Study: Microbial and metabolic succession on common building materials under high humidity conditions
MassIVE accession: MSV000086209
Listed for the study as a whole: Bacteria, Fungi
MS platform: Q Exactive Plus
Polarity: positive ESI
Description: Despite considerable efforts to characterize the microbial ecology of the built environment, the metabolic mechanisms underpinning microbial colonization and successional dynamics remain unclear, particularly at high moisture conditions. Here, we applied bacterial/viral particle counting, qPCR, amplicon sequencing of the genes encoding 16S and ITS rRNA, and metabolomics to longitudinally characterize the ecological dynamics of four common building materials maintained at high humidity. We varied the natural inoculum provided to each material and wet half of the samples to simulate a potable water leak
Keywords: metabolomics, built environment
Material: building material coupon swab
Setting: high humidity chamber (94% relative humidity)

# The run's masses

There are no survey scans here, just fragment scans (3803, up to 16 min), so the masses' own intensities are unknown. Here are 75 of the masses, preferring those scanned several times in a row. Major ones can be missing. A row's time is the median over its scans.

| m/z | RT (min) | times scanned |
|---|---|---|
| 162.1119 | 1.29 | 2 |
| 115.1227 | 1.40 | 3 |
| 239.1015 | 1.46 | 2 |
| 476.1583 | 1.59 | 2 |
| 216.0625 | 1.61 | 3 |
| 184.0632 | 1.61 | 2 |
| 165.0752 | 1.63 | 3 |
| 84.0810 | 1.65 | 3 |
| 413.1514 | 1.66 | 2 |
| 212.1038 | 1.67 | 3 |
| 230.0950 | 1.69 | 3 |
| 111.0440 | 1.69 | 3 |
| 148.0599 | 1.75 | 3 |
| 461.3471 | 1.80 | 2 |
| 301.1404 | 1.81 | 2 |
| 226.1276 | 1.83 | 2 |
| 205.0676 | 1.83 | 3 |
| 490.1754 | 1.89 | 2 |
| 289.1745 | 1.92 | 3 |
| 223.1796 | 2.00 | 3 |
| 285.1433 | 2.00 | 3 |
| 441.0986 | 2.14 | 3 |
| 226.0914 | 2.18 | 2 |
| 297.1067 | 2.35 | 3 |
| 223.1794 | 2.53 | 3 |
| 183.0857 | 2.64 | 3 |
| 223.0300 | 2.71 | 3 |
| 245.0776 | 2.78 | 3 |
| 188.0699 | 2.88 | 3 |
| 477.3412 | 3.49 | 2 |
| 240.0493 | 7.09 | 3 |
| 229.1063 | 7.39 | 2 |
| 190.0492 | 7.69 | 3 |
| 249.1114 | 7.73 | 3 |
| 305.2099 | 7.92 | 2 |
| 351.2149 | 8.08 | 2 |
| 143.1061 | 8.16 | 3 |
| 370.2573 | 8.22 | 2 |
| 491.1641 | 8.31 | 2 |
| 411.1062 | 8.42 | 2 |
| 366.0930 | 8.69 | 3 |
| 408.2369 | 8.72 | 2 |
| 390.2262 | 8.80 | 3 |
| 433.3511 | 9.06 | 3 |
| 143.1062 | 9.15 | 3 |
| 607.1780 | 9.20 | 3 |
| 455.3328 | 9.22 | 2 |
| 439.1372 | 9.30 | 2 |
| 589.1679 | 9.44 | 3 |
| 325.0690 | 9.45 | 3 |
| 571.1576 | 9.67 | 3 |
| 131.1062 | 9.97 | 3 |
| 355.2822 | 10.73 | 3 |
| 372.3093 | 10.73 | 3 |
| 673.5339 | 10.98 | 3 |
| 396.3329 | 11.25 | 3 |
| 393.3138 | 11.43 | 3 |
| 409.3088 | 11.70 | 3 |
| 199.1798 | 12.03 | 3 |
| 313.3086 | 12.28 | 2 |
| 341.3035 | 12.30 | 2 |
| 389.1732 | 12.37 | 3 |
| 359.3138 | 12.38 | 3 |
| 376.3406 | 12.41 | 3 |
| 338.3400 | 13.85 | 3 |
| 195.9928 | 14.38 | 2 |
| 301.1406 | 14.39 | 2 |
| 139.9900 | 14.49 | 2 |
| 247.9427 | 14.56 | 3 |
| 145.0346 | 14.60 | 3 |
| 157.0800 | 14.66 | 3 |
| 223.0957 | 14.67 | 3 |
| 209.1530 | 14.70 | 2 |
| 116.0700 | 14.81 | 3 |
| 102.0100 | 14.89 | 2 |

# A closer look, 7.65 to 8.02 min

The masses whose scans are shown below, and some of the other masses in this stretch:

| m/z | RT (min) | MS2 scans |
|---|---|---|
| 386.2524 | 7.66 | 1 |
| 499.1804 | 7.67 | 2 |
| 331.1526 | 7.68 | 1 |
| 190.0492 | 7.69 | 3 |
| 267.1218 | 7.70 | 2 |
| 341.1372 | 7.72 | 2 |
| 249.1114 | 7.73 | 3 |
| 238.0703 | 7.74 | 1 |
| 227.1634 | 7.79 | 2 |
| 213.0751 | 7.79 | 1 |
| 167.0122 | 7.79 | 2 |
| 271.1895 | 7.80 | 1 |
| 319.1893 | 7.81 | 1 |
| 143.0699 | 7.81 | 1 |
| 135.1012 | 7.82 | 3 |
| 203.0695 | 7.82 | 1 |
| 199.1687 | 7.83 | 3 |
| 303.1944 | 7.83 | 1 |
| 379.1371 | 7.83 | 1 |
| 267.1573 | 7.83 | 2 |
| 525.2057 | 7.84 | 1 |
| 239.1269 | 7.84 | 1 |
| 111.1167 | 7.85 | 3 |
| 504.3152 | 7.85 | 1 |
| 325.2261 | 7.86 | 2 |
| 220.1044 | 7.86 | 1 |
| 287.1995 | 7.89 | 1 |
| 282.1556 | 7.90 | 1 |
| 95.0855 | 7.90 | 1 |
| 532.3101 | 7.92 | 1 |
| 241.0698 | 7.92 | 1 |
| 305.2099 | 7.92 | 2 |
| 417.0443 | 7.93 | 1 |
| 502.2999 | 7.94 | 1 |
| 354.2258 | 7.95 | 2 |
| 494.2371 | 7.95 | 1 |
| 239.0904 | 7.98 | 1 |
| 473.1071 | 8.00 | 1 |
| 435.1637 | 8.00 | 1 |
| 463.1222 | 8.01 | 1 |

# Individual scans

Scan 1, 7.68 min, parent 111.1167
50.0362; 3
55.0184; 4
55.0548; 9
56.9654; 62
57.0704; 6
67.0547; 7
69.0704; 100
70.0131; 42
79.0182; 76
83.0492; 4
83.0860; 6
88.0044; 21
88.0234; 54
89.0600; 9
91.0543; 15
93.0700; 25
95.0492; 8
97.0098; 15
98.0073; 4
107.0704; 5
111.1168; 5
Tentative composition C8H15+. A better scan would help confirm this. Much of the strong signal is not assigned to this ion.

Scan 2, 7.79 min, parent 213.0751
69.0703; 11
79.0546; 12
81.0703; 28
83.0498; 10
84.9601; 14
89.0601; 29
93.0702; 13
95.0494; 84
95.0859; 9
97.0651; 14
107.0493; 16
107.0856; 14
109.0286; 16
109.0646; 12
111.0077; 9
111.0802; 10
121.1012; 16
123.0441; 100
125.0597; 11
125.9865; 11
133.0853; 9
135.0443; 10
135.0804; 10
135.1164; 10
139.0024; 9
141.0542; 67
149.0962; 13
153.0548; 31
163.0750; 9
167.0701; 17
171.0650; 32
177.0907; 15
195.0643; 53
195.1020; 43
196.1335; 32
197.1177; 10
Ion C10H13O5+, likely [M+H]+ of C10H12O5; structure open.
Peaks:
69.0703 C5H9+
79.0546 C6H7+
81.0703 C6H9+
83.0498 C5H7O+
89.0601 C4H9O2+
93.0702 C7H9+
95.0494 C6H7O+
95.0859 C7H11+
97.0651 C6H9O+
107.0493 C7H7O+
107.0856 C8H11+
109.0286 C6H5O2+
109.0646 C7H9O+
111.0077 C5H3O3+
111.0802 C7H11O+
123.0441 C7H7O2+ (C3H6O3 lost)
125.0597 C7H9O2+ (C3H4O3 lost)
135.0443 C8H7O2+ (C2H6O3 lost)
135.0804 C9H11O+ (CH2O4 lost)
141.0542 C7H9O3+ (C3H4O2 lost)
153.0548 C8H9O3+ (C2H4O2 lost)
167.0701 C9H11O3+ (CH2O2 lost)
171.0650 C8H11O4+ (C2H2O lost)
195.0643 C10H11O4+ (H2O lost)

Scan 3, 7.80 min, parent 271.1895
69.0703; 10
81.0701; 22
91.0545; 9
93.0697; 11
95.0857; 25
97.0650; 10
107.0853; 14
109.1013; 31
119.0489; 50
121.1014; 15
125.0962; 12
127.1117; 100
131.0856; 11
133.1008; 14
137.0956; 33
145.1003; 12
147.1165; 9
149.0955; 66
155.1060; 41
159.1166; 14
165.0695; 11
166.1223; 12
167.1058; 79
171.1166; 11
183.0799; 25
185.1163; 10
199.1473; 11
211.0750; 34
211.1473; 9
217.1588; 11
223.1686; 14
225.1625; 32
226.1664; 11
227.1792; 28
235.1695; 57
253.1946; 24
Ion C15H27O4+, likely [M+H]+ of C15H26O4; structure open.
Peaks:
69.0703 C5H9+
81.0701 C6H9+
91.0545 C7H7+
93.0697 C7H9+
95.0857 C7H11+
97.0650 C6H9O+
107.0853 C8H11+
109.1013 C8H13+
119.0489 C8H7O+
121.1014 C9H13+
125.0962 C8H13O+
127.1117 C8H15O+
131.0856 C10H11+
133.1008 C10H13+
137.0956 C9H13O+
145.1003 C11H13+
147.1165 C11H15+
149.0955 C10H13O+
155.1060 C9H15O2+
159.1166 C12H15+
167.1058 C10H15O2+
171.1166 C13H15+
185.1163 C10H17O3+ (C5H10O lost)
199.1473 C15H19+
217.1588 C15H21O+ (3 H2O lost)
223.1686 C14H23O2+ (CH4O2 lost)
235.1695 C15H23O2+ (2 H2O lost)

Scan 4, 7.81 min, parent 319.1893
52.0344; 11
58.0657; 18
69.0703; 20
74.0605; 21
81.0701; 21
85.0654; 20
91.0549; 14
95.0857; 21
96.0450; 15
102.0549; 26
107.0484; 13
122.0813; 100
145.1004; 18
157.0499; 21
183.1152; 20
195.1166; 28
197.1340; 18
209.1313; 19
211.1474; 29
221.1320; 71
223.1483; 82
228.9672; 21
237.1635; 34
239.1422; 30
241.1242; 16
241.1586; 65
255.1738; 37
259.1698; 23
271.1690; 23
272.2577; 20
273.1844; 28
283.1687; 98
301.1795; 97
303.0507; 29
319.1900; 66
Composition C19H27O4+; not identified further.
Peaks:
69.0703 C5H9+
81.0701 C6H9+
85.0654 C5H9O+
91.0549 C7H7+
95.0857 C7H11+
107.0484 C7H7O+
145.1004 C11H13+
157.0499 C7H9O4+
209.1313 C16H17+
211.1474 C16H19+
221.1320 C17H17+
223.1483 C17H19+
237.1635 C18H21+
239.1422 C17H19O+
241.1586 C17H21O+ (C2H6O3 lost)
255.1738 C18H23O+ (CH2O2 + H2O lost)
259.1698 C17H23O2+ (C2H4O2 lost)
271.1690 C18H23O2+ (CH4O2 lost)
273.1844 C18H25O2+ (CH2O2 lost)
283.1687 C19H23O2+ (2 H2O lost)
301.1795 C19H25O3+ (H2O lost)
319.1900 C19H27O4+ precursor

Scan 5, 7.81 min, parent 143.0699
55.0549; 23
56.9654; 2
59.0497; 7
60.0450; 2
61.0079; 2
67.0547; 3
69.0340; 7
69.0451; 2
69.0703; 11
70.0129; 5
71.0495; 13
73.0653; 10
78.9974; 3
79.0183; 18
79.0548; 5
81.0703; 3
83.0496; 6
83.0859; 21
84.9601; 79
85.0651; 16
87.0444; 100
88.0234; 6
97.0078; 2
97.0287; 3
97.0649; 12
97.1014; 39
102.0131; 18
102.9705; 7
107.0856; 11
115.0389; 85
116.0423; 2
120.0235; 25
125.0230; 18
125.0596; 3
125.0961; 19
Ion C7H11O3+, likely [M+H]+ of C7H10O3; structure open.
Peaks:
55.0549 C4H7+ (C3H4O3 lost)
59.0497 C3H7O+ (C4H4O2 lost)
69.0340 C4H5O+ (C3H6O2 lost)
69.0703 C5H9+ (C2H2O3 lost)
71.0495 C4H7O+ (C3H4O2 lost)
73.0653 C4H9O+ (C3H2O2 lost)
79.0183 C5H3O+
79.0548 C6H7+ (CH2O2 + H2O lost)
83.0496 C5H7O+ (C2H4O2 lost)
85.0651 C5H9O+ (C2H2O2 lost)
87.0444 C4H7O2+ (C3H4O lost)
97.0649 C6H9O+ (CH2O2 lost)
115.0389 C5H7O3+ (C2H4 lost)

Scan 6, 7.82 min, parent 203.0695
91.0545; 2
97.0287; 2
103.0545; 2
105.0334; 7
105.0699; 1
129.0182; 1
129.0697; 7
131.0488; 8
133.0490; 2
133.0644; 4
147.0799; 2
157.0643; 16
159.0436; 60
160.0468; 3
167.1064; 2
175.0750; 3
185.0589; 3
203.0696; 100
Composition C12H11O3+; not identified further.
Peaks:
105.0334 C7H5O+ (C5H6O2 lost)
129.0697 C10H9+ (C2H2O3 lost)
131.0488 C9H7O+ (C3H4O2 lost)
133.0644 C9H9O+ (C3H2O2 lost)
157.0643 C11H9O+ (CH2O2 lost)
159.0436 C10H7O2+ (C2H4O lost)
175.0750 C11H11O2+ (CO lost)
185.0589 C12H9O2+ (H2O lost)
203.0696 C12H11O3+ precursor

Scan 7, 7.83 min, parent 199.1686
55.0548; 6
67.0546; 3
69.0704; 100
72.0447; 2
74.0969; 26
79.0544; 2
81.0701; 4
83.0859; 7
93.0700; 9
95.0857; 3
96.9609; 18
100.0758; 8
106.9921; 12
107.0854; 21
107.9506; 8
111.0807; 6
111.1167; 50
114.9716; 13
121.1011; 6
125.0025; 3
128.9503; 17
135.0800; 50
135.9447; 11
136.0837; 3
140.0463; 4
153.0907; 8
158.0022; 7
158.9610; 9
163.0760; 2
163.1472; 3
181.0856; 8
Composition C12H23O2+; not identified further. A better scan would help confirm this.
Peaks:
55.0548 C4H7+
69.0704 C5H9+
83.0859 C6H11+
93.0700 C7H9+
107.0854 C8H11+
111.0807 C7H11O+ (C5H12O lost)
111.1167 C8H15+ (C4H8O2 lost)
121.1011 C9H13+
Structure candidates for C12H22O2 [M+H]+, most likely first:
5-Dodecanolide, CCCCCCCC1CCCC(=O)O1 0.06
3-Heptyldihydro-5-methyl-2(3H)-furanone, CCCCCCCC1CC(C)OC1=O 0.03
not listed 0.91

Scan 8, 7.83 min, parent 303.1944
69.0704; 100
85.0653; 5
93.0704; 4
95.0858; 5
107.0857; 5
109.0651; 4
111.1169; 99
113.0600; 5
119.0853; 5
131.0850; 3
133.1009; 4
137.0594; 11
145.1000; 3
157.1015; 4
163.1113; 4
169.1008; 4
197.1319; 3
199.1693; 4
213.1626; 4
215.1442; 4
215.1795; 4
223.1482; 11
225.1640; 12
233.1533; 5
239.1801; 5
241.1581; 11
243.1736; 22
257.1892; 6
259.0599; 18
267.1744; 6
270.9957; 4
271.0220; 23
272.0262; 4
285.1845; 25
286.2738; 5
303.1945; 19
Composition C19H27O3+; not identified further.
Peaks:
69.0704 C5H9+
85.0653 C5H9O+
93.0704 C7H9+
95.0858 C7H11+
107.0857 C8H11+
111.1169 C8H15+
113.0600 C6H9O2+
119.0853 C9H11+
137.0594 C8H9O2+
163.1113 C11H15O+
169.1008 C13H13+
215.1795 C16H23+ (C3H4O3 lost)
223.1482 C17H19+
225.1640 C17H21+ (C2H6O3 lost)
233.1533 C15H21O2+ (C4H6O lost)
239.1801 C18H23+ (CH2O2 + H2O lost)
241.1581 C17H21O+ (C2H6O2 lost)
243.1736 C17H23O+ (C2H4O2 lost)
257.1892 C18H25O+ (CH2O2 lost)
267.1744 C19H23O+ (2 H2O lost)
285.1845 C19H25O2+ (H2O lost)
303.1945 C19H27O3+ precursor

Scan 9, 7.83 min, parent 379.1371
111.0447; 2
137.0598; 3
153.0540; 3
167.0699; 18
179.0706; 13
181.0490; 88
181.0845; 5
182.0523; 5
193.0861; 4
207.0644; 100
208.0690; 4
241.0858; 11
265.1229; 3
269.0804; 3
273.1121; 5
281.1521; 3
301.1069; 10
Ion C19H23O8+, likely [M+H]+ of C19H22O8; structure open.
Peaks:
167.0699 C9H11O3+
179.0706 C10H11O3+
181.0490 C9H9O4+
207.0644 C11H11O4+
241.0858 C15H13O3+
273.1121 C16H17O4+
301.1069 C17H17O5+ (C2H6O3 lost)
Structure candidates for C19H22O8 [M+H]+, most likely first:
COc1cc(C(=O)C(CO)c2cc(OC)c(O)c(OC)c2)cc(OC)c1O 0.18
COc1cc(C(=O)C(CO)Oc2c(OC)cccc2OC)cc(OC)c1O 0.07
not listed 0.75

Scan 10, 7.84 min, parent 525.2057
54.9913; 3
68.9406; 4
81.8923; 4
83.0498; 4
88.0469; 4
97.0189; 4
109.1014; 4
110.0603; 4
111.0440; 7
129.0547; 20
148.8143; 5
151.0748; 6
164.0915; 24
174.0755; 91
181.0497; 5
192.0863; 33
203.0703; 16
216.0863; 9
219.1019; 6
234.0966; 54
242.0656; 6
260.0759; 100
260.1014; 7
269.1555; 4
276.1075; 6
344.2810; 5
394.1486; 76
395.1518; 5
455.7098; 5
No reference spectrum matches. Ranked ion formulas (unconfirmed): C24H33N2O11+ 0.23. By mass alone: 129.0547 C6H9O3+.

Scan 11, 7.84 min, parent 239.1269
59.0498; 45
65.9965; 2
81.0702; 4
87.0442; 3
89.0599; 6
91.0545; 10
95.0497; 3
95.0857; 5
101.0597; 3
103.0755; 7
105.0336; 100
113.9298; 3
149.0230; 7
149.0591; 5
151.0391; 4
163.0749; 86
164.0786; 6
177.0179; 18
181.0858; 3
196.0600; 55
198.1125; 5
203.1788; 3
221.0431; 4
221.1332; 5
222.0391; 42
Ion C13H19O4+, likely [M+H]+ of C13H18O4; structure open.
Peaks:
59.0498 C3H7O+
89.0599 C4H9O2+
91.0545 C7H7+
95.0857 C7H11+
103.0755 C5H11O2+
105.0336 C7H5O+
149.0591 C9H9O2+ (C4H10O2 lost)
163.0749 C10H11O2+ (C3H8O2 lost)
Structure candidates for C13H18O4 [M+H]+, most likely first:
2-[2-(2-methoxyethoxy)ethoxy]-1-phenylethanone, COCCOCCOCC(=O)c1ccccc1 0.14
1-(2-hydroxypropoxy)propan-2-yl benzoate, CC(O)COCC(C)OC(=O)c1ccccc1 0.09
not listed 0.77

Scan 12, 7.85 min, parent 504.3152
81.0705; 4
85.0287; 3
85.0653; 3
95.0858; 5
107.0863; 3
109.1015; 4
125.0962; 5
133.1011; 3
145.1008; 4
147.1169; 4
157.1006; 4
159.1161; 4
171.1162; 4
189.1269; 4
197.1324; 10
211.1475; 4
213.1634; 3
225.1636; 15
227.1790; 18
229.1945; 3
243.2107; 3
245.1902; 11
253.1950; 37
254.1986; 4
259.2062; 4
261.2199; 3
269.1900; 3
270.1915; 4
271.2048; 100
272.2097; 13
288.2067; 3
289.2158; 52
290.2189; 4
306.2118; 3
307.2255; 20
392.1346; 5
Ion C25H46NO9+, likely [M+NH4]+ of C25H42O9; structure open.
Peaks:
81.0705 C6H9+
95.0858 C7H11+
125.0962 C8H13O+
145.1008 C11H13+
157.1006 C12H13+
171.1162 C13H15+
189.1269 C13H17O+
197.1324 C15H17+
225.1636 C17H21+
227.1790 C17H23+
245.1902 C17H25O+
253.1950 C19H25+
259.2062 C18H27O+
271.2048 C19H27O+
307.2255 C19H31O3+

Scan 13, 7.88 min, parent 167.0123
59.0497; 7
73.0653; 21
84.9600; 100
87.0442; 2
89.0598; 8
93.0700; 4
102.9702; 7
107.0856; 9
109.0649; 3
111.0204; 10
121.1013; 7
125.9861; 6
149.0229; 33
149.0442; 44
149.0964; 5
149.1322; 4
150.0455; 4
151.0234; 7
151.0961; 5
Reads as inorganic or metal-containing ion. A better scan would help confirm this.

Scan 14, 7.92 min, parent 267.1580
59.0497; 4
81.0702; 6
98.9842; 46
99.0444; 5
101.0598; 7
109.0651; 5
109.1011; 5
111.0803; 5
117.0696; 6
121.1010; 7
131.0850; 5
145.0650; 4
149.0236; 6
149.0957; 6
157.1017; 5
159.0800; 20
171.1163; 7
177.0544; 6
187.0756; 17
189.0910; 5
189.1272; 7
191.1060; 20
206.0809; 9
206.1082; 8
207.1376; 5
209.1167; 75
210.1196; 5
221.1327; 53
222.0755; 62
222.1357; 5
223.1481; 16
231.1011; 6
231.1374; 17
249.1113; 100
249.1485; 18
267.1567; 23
Composition C15H23O4+; not identified further. A better scan would help confirm this. Much of the strong signal is not assigned to this ion.

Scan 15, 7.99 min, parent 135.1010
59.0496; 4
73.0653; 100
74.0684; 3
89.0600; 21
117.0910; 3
[M+H]+ of C6H14O3, probably 2-(2-Ethoxyethoxy)ethanol, CCOCCOCCO. Class: Organooxygen compounds.
Peaks:
59.0496 C3H7O+ (C3H8O2 lost)
73.0653 C4H9O+ from *CCOCC
89.0600 C4H9O2+ (C2H6O lost)
Structure candidates for C6H14O3 [M+H]+, most likely first:
2-(2-Ethoxyethoxy)ethanol, CCOCCOCCO 0.80
not listed 0.20

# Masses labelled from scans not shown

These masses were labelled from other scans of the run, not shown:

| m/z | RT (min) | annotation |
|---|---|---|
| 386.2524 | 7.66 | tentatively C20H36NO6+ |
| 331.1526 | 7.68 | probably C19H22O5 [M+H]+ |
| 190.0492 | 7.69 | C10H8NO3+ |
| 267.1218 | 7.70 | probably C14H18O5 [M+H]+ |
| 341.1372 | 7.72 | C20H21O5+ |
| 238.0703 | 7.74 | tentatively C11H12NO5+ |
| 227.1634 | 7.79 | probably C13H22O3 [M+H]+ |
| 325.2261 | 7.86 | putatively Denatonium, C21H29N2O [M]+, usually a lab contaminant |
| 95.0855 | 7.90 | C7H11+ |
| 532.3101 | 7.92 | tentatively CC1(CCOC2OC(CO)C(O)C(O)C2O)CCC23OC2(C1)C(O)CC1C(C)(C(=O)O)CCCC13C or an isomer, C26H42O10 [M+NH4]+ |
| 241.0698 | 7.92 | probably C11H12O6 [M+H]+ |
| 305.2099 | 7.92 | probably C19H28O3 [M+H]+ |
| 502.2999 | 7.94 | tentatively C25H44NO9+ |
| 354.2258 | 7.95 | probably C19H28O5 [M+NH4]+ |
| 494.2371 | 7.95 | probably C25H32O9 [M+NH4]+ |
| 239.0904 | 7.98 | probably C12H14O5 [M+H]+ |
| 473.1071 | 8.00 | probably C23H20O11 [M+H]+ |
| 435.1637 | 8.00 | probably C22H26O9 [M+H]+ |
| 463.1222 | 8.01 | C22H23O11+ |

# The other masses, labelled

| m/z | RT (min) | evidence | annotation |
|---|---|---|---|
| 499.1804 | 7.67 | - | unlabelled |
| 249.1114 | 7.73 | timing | probably [M+H-H2O]+ of the molecule that gives 267.1218 (C14H18O5) |
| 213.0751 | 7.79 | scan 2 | probably C10H12O5 [M+H]+ |
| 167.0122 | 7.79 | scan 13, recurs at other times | probably an inorganic or metal-containing ion (perhaps background, or a peak's tail) |
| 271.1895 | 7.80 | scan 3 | probably C15H26O4 [M+H]+ |
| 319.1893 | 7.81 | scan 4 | C19H27O4+ |
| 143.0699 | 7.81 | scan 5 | probably C7H10O3 [M+H]+ |
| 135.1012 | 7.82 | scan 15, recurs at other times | likely 2-(2-Ethoxyethoxy)ethanol, C6H14O3 [M+H]+, usually a lab contaminant (perhaps background, or a peak's tail) |
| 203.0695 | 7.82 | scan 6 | C12H11O3+ |
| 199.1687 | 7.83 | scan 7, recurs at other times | probably C12H23O2+ (perhaps background, or a peak's tail) |
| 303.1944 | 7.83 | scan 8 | C19H27O3+ |
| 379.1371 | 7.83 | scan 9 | probably C19H22O8 [M+H]+ |
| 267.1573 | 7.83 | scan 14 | probably C15H23O4+ (the spectrum may be mixed) |
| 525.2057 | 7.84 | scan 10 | unlabelled |
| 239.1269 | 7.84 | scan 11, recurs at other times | probably C13H18O4 [M+H]+ (perhaps background, or a peak's tail) |
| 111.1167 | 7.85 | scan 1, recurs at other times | tentatively C8H15+ (the spectrum may be mixed) (perhaps background, or a peak's tail) |
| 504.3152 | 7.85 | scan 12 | probably C25H42O9 [M+NH4]+ |
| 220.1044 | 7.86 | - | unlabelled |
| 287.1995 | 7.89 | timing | probably [M+H-H2O]+ of the molecule that gives 305.2099 (C19H28O3) |
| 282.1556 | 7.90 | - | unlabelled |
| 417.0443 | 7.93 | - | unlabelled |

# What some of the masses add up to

- At 7.70 min, 2 masses probably come from one molecule, C14H18O5: 267.1218 [M+H]+ and 249.1114 [M+H-H2O]+.
- At 7.92 min, 2 masses probably come from one molecule, C19H28O3: 305.2099 [M+H]+ and 287.1995 [M+H-H2O]+.